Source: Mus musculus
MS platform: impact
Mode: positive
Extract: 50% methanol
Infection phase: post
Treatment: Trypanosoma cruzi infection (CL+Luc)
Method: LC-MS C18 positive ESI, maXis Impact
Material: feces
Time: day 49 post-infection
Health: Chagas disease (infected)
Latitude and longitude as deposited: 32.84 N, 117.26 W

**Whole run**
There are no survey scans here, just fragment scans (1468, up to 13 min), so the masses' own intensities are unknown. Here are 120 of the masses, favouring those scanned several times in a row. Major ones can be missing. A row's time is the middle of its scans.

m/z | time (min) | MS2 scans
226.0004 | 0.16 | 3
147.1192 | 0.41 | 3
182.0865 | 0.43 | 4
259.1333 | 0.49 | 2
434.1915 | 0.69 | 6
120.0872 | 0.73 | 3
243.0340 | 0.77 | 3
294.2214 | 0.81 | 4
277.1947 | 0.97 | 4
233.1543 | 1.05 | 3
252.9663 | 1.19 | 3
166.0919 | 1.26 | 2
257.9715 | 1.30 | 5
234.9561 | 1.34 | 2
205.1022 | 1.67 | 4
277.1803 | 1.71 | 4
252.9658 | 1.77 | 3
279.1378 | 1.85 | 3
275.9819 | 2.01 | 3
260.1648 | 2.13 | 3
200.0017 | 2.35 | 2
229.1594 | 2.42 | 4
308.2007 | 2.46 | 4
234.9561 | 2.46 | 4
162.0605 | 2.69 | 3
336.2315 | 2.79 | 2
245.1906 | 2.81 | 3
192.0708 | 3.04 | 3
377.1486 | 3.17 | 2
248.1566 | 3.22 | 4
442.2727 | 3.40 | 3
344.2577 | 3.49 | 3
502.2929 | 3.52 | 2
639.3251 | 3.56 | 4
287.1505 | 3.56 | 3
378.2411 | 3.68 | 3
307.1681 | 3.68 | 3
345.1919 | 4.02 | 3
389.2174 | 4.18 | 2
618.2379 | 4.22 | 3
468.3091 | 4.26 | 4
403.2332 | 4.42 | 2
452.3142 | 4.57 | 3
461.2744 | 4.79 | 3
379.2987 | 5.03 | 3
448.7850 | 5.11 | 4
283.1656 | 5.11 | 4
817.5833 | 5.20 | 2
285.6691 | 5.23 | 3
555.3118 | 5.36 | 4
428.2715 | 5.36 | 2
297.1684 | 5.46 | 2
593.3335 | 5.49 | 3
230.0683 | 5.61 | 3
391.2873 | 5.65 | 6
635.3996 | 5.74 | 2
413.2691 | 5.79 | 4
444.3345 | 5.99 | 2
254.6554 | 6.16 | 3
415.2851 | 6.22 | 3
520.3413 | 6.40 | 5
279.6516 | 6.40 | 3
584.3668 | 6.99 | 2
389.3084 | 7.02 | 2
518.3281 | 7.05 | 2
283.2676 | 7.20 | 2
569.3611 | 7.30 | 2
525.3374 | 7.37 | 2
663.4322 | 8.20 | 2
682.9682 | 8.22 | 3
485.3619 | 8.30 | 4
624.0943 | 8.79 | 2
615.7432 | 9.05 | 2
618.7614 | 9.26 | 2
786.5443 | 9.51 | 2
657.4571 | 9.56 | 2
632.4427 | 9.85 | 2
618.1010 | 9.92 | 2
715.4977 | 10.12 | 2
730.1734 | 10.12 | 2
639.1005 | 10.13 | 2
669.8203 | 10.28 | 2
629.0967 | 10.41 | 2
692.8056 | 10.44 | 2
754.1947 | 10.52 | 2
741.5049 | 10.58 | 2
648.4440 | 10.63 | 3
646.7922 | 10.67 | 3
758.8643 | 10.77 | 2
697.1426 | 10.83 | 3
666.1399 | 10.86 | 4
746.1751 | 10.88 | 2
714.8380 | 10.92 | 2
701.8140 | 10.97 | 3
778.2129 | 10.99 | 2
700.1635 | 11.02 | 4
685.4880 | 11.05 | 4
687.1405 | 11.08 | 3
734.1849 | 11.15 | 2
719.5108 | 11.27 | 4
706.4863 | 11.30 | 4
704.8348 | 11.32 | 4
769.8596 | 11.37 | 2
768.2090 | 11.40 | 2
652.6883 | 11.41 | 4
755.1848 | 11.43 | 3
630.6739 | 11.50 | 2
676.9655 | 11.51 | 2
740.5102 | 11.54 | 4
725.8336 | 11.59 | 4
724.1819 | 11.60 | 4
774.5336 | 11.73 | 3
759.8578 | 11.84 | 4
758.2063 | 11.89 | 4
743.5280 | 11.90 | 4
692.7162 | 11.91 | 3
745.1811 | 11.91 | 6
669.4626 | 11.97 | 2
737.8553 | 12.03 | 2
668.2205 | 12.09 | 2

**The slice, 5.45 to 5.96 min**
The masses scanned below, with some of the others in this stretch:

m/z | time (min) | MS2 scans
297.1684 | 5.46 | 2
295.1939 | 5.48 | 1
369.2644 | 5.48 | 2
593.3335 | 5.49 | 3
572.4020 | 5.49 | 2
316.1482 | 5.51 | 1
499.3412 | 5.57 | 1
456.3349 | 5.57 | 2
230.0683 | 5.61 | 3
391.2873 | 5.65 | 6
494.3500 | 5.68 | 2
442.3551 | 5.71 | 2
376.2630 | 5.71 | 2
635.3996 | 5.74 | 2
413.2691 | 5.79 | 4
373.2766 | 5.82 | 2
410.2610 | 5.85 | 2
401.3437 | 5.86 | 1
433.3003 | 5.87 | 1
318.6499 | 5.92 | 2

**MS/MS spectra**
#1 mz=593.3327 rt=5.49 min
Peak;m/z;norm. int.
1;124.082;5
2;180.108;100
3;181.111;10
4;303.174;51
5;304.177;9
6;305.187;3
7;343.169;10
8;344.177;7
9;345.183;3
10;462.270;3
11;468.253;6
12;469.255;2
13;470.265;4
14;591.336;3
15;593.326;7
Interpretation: Ion formula C33H45N4O6+; adduct and structure open.

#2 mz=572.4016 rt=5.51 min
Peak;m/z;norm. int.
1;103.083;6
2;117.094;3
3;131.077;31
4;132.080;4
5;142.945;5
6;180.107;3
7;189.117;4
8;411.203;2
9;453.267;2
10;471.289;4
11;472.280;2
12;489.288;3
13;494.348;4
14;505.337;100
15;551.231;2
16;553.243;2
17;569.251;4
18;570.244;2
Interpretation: Likely formula C27H54O11 ([M+NH4]+, ion C27H58NO11+). Class: Organooxygen compounds. This scan alone may not settle the call.
Possible structures for C27H54O11 [M+NH4]+ (probability):
19% CC(O)COC(C)COC(C)COC(C)COC(C)COC(C)COC(C)COC(C)COC(C)C(=O)O (in silico)
6% CC(O)COC(C)COC(C)COC(C)C(=O)OC(C)COC(C)COC(C)COC(C)COC(C)CO
3% CC(O)COC(C)COC(C)COC(C)COC(C)COC(C)COC(C)COC(C)COCCC(=O)O
72% not listed

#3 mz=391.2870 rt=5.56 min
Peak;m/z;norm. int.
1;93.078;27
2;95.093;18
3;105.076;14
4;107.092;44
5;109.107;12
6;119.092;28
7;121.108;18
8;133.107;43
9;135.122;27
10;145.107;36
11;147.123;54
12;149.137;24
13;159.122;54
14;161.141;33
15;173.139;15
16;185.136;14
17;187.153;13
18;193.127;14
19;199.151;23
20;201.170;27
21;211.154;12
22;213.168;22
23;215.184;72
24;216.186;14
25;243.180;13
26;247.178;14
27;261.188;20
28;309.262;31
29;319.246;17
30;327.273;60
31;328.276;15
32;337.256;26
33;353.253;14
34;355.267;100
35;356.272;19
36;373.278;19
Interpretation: Neutral losses: H2O to 373.278, 2 H2O to 355.267, 3 H2O to 337.256, CH2O2 + H2O to 327.273. Ion formula C24H39O4+; adduct and structure open. This scan alone may not settle the call. Some main peaks are unassigned, so the spectrum may be mixed.

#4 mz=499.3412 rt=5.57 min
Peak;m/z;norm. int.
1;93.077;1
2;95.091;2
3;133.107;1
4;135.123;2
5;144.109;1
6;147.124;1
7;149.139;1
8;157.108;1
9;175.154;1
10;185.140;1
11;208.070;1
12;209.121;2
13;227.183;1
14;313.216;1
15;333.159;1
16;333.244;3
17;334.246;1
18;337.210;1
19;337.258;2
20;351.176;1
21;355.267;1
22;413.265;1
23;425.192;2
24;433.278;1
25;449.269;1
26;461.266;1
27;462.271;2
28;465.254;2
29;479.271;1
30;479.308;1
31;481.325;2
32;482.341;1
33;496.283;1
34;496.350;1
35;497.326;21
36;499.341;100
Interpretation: Ion formula probably C29H48NaO5+.

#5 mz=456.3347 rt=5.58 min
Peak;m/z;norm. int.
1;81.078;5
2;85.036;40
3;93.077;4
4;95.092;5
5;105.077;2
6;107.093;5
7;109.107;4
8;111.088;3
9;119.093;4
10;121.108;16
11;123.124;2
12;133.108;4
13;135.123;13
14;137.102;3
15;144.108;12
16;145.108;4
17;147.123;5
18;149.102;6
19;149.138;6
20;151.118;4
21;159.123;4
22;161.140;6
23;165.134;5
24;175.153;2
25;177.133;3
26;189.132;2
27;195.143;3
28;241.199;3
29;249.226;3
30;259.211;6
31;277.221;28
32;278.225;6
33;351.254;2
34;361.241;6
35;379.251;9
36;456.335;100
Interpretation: Fragments: 379.251 C22H35O5+, 361.241 C22H33O4+, 351.254 C21H35O4+. Ion formula probably C25H46NO6+.

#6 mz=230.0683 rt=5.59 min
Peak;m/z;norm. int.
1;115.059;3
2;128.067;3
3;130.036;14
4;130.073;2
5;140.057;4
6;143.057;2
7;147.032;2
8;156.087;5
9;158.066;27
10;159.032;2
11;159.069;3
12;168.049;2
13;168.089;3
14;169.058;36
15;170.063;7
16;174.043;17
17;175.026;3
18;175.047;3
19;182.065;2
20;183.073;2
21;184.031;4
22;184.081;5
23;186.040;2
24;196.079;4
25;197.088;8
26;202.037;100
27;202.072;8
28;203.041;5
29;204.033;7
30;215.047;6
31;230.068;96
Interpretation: Neutral losses: C2H4 to 202.037. Candidate ion formulas, none certain: C10H16NOS2+, score 0.74. The first would be C10H15NOS2 as [M+H]+.

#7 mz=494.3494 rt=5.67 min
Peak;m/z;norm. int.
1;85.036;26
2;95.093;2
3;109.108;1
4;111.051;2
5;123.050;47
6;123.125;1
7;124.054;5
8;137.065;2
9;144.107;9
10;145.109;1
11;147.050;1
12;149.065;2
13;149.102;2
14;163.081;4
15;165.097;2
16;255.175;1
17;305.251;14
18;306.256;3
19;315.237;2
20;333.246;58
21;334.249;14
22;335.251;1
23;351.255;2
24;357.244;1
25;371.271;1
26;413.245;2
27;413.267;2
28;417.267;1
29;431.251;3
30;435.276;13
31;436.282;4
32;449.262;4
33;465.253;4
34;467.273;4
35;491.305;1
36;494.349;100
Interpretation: Neutral losses: C3H9N to 435.276. Ion formula probably C28H48NO6+. This scan alone may not settle the call.

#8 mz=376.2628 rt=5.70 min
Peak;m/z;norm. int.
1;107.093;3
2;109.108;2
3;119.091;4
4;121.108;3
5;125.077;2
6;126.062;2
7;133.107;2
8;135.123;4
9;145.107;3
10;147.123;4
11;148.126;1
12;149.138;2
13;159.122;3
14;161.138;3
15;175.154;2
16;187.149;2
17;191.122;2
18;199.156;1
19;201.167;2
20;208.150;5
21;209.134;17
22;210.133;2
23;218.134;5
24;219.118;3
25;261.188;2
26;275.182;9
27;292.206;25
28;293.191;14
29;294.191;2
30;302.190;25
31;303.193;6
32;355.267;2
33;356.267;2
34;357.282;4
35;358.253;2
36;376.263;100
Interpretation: Ion formula C21H34N3O3+; adduct and structure open. This scan alone may not settle the call.

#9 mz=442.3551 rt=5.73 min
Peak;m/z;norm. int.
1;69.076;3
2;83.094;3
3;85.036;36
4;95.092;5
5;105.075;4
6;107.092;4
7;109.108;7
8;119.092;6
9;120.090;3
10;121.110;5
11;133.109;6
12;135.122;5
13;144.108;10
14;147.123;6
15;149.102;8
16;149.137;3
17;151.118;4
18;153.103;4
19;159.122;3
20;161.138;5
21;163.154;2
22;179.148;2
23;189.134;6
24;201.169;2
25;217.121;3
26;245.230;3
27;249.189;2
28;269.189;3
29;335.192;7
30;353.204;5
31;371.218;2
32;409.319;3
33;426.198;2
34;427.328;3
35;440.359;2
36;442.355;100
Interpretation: Ion formula probably C25H48NO5+. This scan alone may not settle the call.

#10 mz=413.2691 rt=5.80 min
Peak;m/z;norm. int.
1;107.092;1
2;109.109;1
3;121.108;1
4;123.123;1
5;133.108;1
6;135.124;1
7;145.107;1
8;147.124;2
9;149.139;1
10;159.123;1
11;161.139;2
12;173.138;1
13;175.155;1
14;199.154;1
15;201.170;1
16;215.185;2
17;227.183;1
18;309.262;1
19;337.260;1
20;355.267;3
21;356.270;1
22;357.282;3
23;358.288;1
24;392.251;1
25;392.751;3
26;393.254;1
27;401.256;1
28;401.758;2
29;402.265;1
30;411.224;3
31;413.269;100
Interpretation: Ion formula probably C24H38NaO4+. This scan alone may not settle the call.

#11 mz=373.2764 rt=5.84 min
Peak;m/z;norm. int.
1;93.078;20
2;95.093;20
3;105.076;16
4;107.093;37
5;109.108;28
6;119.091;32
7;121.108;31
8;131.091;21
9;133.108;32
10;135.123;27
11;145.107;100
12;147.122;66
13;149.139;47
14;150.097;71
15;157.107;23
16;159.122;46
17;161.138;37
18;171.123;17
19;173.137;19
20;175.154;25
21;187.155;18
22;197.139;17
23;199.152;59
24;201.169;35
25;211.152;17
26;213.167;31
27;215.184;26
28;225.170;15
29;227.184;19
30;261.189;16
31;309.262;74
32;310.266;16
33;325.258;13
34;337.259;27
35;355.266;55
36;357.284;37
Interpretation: Neutral losses: H2O to 355.266, CH2O2 + H2O to 309.262. Fragments: 355.266 C24H35O2+, 309.262 C23H33+, 261.189 C17H25O2+, 213.167 C16H21+. Ion formula C24H37O3+; adduct and structure open. Some main peaks are unassigned, so the spectrum may be mixed.

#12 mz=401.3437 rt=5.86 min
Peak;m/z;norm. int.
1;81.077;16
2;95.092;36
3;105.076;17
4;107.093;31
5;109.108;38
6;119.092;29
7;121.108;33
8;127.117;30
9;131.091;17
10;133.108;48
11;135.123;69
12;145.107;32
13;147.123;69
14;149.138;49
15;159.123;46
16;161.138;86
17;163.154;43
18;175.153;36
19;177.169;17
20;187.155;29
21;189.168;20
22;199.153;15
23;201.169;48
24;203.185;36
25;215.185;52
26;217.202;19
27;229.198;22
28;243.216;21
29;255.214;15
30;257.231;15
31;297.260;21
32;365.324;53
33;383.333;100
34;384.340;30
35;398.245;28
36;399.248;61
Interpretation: Neutral losses: H2O to 383.333, 2 H2O to 365.324. Assigned product ions: 383.333 C27H43O+, 365.324 C27H41+, 297.260 C22H33+, 255.214 C19H27+, 229.198 C17H25+. Ion formula C27H45O2+; adduct and structure open. Some main peaks are unassigned, so the spectrum may be mixed.

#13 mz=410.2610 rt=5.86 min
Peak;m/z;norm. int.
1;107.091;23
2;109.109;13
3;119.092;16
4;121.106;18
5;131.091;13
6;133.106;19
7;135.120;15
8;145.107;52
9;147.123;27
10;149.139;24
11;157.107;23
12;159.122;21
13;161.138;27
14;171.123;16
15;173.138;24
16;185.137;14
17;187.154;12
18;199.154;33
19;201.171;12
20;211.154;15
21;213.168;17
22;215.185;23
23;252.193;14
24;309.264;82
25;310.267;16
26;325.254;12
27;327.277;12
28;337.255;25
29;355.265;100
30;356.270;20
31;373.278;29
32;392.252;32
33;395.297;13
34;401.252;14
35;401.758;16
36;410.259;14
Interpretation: Neutral losses: H2O to 392.252. Small ions: 149.139 C5H17N4O+.

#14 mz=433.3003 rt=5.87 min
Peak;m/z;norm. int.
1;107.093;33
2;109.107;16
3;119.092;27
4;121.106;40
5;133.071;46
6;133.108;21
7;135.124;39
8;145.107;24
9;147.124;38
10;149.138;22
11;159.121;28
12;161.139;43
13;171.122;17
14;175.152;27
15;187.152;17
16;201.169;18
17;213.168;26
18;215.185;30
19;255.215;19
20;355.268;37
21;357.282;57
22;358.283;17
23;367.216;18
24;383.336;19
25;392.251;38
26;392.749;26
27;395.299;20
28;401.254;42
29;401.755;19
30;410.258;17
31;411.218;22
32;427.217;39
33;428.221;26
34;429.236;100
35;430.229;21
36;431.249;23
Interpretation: Small ions: 161.139 C6H17N4O+, 147.124 C5H15N4O+.

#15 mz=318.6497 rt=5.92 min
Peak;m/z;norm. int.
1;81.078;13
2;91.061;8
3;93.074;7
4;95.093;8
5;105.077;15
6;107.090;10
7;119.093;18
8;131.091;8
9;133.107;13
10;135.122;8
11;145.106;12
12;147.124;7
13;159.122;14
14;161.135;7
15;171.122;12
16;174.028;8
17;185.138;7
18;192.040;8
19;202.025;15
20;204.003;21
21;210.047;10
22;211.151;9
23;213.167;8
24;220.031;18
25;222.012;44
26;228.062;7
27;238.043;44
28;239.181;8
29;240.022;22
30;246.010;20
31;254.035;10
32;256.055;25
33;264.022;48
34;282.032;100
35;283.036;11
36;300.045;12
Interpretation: Unknown.

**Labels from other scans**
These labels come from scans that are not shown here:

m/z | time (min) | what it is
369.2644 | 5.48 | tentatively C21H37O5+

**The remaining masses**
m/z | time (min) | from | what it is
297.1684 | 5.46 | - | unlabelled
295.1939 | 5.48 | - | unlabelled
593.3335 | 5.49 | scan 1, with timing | probably C33H45N4O6+, though it may just be [M+K]+ of the molecule that gives 572.4020 (C27H54O11)
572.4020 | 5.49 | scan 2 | probably C27H54O11 [M+NH4]+
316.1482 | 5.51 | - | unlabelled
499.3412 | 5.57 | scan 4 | tentatively C29H48NaO5+
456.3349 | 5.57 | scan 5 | tentatively C25H46NO6+
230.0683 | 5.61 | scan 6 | unlabelled
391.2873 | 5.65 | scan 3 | probably C24H39O4+ (the spectrum may be mixed)
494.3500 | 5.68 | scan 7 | tentatively C28H48NO6+
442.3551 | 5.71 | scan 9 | tentatively C25H48NO5+
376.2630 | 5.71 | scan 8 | probably C21H34N3O3+
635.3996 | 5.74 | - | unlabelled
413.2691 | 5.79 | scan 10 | tentatively C24H38NaO4+
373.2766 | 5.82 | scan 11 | probably C24H37O3+ (the spectrum may be mixed)
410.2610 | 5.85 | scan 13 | unlabelled
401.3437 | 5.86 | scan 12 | probably C27H45O2+ (the spectrum may be mixed)
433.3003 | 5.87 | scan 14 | unlabelled
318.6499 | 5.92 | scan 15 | unlabelled